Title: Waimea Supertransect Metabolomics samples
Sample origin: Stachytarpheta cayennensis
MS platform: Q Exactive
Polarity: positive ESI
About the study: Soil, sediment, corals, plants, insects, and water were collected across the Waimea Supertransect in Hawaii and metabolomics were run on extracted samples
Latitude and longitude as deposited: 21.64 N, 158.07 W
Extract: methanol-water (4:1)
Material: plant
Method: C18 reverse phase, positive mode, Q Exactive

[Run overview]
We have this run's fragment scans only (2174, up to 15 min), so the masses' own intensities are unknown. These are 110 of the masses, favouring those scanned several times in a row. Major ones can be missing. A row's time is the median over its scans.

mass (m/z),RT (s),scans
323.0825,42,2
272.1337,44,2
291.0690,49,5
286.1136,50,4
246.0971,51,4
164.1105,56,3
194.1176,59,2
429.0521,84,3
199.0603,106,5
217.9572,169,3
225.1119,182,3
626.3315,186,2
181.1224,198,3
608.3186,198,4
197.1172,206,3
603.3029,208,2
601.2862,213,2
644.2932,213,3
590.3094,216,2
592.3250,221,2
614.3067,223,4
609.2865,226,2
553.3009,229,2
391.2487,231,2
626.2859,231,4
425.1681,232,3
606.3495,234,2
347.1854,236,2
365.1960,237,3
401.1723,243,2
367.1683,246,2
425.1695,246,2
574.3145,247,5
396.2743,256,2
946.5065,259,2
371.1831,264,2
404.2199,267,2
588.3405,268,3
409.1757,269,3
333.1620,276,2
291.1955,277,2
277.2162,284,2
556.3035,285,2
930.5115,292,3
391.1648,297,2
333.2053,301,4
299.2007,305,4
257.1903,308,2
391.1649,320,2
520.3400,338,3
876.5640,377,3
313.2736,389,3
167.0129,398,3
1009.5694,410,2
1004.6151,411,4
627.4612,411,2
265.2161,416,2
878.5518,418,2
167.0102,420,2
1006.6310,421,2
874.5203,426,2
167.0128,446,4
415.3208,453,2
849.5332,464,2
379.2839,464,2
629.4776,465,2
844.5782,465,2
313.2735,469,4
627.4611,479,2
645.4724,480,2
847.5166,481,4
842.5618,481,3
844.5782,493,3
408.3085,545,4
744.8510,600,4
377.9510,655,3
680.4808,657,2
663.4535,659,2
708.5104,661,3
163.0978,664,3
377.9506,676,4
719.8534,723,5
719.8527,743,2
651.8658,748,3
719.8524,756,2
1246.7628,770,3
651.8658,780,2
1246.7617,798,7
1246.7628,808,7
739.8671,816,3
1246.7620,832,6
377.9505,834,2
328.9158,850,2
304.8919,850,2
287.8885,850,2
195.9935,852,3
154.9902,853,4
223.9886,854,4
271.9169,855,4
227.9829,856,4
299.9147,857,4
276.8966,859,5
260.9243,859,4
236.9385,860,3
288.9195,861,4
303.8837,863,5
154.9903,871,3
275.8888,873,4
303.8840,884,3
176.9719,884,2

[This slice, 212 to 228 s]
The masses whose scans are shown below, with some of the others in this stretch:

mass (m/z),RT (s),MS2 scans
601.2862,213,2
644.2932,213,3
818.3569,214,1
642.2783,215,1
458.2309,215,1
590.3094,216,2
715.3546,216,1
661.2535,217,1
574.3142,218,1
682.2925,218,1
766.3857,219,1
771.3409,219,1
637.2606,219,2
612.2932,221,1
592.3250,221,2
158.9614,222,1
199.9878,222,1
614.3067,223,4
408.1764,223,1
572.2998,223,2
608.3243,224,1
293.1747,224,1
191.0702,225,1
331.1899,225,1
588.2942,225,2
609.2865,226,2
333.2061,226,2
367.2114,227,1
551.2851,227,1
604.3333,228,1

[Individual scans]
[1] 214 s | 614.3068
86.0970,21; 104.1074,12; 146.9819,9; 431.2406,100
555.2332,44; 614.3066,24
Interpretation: Assigned product ions: 555.2332 C25H41NaO10P+, 104.1074 C5H14NO+, 86.0970 C5H12N+. C28H50NNaO10P+; most likely C28H50NO10P as [M+Na]+. No structure assigned. Confidence 0.94.
Ranked candidates for C28H50NO10P [M+Na]+:
  0.36 2-(prostaglandin H2)-glycero-3-phosphocholine, CCCCCC(O)C=CC1C2CC(OO2)C1CC=CCCCC(=O)OC(CO)COP(=O)([O-])OCC[N+](C)(C)C
  0.22 2-(prostaglandin E2)-glycero-3-phosphocholine, CCCCCC(O)C=CC1C(O)CC(=O)C1CC=CCCCC(=O)OC(CO)COP(=O)([O-])OCC[N+](C)(C)C
  0.42 other

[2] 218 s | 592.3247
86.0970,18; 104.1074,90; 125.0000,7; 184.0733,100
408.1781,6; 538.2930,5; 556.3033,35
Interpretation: Comes out with scan 1, and together they fit one molecule, C28H50NO10P, as [M+Na]+ there and [M+H]+ here. So this ion is probably C28H51NO10P+.

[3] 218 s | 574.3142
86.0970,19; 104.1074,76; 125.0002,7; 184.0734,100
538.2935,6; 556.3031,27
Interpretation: C28H49NO9P+; most likely C28H48NO9P as [M+H]+. No structure assigned. Confidence 0.90.

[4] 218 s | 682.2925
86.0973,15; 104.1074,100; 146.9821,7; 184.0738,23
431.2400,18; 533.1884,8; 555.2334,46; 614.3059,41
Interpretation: Fragments with one fitting formula: 104.1074 C5H14NO+, 86.0973 C5H12N+.

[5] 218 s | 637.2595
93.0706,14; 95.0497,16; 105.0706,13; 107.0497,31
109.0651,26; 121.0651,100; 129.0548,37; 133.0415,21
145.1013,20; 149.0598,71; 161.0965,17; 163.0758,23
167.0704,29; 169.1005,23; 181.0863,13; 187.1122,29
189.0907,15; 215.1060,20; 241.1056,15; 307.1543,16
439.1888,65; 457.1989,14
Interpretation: Neutral losses: C6H12O6 to 457.1989. Fragments with one fitting formula: 145.1013 C11H13+, 129.0548 C6H9O3+, 121.0651 C8H9O+, 109.0651 C7H9O+, 107.0497 C7H7O+.

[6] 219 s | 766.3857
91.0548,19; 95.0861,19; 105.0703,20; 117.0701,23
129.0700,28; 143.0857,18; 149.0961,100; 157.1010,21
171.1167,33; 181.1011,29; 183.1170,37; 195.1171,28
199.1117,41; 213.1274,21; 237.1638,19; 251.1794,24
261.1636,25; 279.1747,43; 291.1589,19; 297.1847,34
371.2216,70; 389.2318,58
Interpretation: Fragments with one fitting formula: 129.0700 C10H9+, 117.0701 C9H9+, 105.0703 C8H9+, 95.0861 C7H11+, 91.0548 C7H7+.

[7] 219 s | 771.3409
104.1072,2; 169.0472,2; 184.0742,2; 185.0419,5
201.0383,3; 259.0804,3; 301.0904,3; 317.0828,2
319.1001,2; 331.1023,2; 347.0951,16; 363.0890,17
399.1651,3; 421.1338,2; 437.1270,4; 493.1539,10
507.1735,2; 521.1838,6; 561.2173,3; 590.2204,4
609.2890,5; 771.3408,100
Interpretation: Neutral losses: C6H10O5 to 609.2890. Tentative composition C35H56NaO17+. Confidence 0.55.

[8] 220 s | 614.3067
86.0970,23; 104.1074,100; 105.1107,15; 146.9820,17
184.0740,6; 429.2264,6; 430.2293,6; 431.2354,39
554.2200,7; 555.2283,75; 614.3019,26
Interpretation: Fragment formulas: 431.2354 C25H36O4P+, 146.9820 C2H5NaO4P+, 104.1074 C5H14NO+, 86.0970 C5H12N+. C28H50NNaO10P+; most likely C28H50NO10P as [M+Na]+. No structure assigned. Confidence 0.97.
Ranked candidates for C28H50NO10P [M+Na]+:
  0.36 2-(prostaglandin H2)-glycero-3-phosphocholine, CCCCCC(O)C=CC1C2CC(OO2)C1CC=CCCCC(=O)OC(CO)COP(=O)([O-])OCC[N+](C)(C)C
  0.22 2-(prostaglandin E2)-glycero-3-phosphocholine, CCCCCC(O)C=CC1C(O)CC(=O)C1CC=CCCCC(=O)OC(CO)COP(=O)([O-])OCC[N+](C)(C)C
  0.42 other

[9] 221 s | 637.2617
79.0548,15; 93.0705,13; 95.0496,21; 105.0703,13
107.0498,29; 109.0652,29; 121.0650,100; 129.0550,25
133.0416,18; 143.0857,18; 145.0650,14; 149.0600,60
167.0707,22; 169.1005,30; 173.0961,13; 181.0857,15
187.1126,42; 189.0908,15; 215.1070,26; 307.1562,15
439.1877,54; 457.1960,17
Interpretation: Fragments with one fitting formula: 129.0550 C6H9O3+, 121.0650 C8H9O+, 109.0652 C7H9O+, 107.0498 C7H7O+, 95.0496 C6H7O+.

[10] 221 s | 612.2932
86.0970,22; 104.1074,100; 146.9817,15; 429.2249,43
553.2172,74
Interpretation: Tentative composition C28H48NNaO10P+. Confidence 0.66.

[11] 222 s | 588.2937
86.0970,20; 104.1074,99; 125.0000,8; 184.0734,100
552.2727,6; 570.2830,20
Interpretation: Tentative composition C28H47NO10P+. Confidence 0.50.

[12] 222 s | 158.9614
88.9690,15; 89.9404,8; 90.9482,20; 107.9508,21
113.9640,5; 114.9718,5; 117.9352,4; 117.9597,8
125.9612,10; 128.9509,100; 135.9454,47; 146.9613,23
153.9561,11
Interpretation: Reads as salt cluster ion. Confidence 0.80.

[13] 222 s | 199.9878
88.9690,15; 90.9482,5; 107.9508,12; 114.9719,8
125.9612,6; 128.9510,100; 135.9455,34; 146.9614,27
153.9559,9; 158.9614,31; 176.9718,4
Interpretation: Reads as inorganic or metal-containing ion. Confidence 0.80.

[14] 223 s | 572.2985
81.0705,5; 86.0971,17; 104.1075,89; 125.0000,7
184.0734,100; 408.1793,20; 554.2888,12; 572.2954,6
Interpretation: Neutral losses: H2O to 554.2888. Fragments with one fitting formula: 104.1075 C5H14NO+, 86.0971 C5H12N+, 81.0705 C6H9+. Formula candidates: C28H47NO9P+ 0.87; C33H43NNaO6+ 0.11. The first would be C28H46NO9P as [M+H]+.

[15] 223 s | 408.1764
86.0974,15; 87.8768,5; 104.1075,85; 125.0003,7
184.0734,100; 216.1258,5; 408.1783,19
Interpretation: Fragments with one fitting formula: 104.1075 C5H14NO+. Formula candidates: C19H26N3O7+ 0.21.

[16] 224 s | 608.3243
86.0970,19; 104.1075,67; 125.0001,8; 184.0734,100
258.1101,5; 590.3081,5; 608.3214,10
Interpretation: Fragments with one fitting formula: 104.1075 C5H14NO+, 86.0970 C5H12N+. Formula candidates: C30H51NNaO8S+ 0.09.

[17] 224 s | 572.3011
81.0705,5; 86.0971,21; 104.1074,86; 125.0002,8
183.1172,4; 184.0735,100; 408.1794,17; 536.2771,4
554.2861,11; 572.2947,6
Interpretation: Fragments with one fitting formula: 104.1074 C5H14NO+, 86.0971 C5H12N+, 81.0705 C6H9+.

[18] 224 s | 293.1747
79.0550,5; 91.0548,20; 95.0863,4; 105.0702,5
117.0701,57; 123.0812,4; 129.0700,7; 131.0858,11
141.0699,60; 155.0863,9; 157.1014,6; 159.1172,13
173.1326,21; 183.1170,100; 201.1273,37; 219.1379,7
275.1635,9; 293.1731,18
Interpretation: Peaks explained: 201.1273 C14H17O+, 183.1170 C14H15+, 141.0699 C11H9+, 117.0701 C9H9+. The ion is C17H25O4+. Confidence 0.99.

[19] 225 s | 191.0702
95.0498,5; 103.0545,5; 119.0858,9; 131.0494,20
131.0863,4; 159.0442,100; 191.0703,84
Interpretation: Fragments: 159.0442 C10H7O2+, 131.0494 C9H7O+, 119.0858 C9H11+, 95.0498 C6H7O+. The ion is C11H11O3+. Confidence 1.00.

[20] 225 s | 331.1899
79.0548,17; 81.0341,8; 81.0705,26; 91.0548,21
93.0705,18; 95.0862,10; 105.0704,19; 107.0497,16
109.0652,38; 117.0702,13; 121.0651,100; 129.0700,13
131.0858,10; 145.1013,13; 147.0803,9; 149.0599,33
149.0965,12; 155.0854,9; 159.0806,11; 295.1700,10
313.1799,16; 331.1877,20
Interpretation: The ion is C20H27O4+. Confidence 1.00.

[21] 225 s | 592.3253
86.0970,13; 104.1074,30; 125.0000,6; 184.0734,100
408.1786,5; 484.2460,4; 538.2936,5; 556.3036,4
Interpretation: Comes out with scan 1, and together they fit one molecule, C28H50NO10P, as [M+Na]+ there and [M+H]+ here. That would make the ion C28H51NO10P+.

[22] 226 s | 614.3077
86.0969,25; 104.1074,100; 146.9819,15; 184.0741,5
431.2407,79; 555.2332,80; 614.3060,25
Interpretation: Peaks explained: 555.2332 C25H41NaO10P+, 104.1074 C5H14NO+. Tentatively 2-(prostaglandin H2)-glycero-3-phosphocholine, CCCCCC(O)C=CC1C2CC(OO2)C1CC=CCCCC(=O)OC(CO)COP(=O)([O-])OCC[N+](C)(C)C or a related isomer (C28H50NO10P, [M+Na]+). Confidence 0.50. Likely class: Fatty Acyls.
Ranked candidates for C28H50NO10P [M+Na]+:
  0.36 2-(prostaglandin H2)-glycero-3-phosphocholine, CCCCCC(O)C=CC1C2CC(OO2)C1CC=CCCCC(=O)OC(CO)COP(=O)([O-])OCC[N+](C)(C)C
  0.22 2-(prostaglandin E2)-glycero-3-phosphocholine, CCCCCC(O)C=CC1C(O)CC(=O)C1CC=CCCCC(=O)OC(CO)COP(=O)([O-])OCC[N+](C)(C)C
  0.42 other

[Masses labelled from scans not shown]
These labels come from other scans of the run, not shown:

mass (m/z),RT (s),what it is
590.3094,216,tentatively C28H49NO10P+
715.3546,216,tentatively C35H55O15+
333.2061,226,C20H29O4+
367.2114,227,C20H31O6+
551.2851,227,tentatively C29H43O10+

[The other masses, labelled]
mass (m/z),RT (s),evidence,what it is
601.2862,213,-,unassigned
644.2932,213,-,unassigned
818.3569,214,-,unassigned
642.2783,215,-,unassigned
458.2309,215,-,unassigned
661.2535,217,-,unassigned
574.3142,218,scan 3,probably C28H48NO9P [M+H]+
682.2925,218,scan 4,unassigned
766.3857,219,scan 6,unassigned
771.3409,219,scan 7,tentatively C35H56NaO17+
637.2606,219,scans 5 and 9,unassigned
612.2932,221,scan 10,tentatively C28H48NNaO10P+
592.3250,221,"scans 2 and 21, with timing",probably [M+H]+ of the molecule that gives 614.3067 (C28H50NO10P)
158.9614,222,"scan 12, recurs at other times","probably a salt cluster ion (perhaps background, or a peak's tail)"
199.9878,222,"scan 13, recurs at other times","probably an inorganic or metal-containing ion (perhaps background, or a peak's tail)"
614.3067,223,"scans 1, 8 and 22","tentatively 2-(prostaglandin H2)-glycero-3-phosphocholine or an isomer, C28H50NO10P [M+Na]+"
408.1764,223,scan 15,unassigned
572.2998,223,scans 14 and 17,unassigned
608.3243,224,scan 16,unassigned
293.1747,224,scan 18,C17H25O4+
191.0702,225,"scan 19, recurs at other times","C11H11O3+ (perhaps background, or a peak's tail)"
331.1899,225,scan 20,C20H27O4+
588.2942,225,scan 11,tentatively C28H47NO10P+
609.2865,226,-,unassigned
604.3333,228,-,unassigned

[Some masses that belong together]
- At 223 s, 2 masses probably come from one molecule, tentatively 2-(prostaglandin H2)-glycero-3-phosphocholine or an isomer (C28H50NO10P): 614.3067 [M+Na]+ and 592.3250 [M+H]+.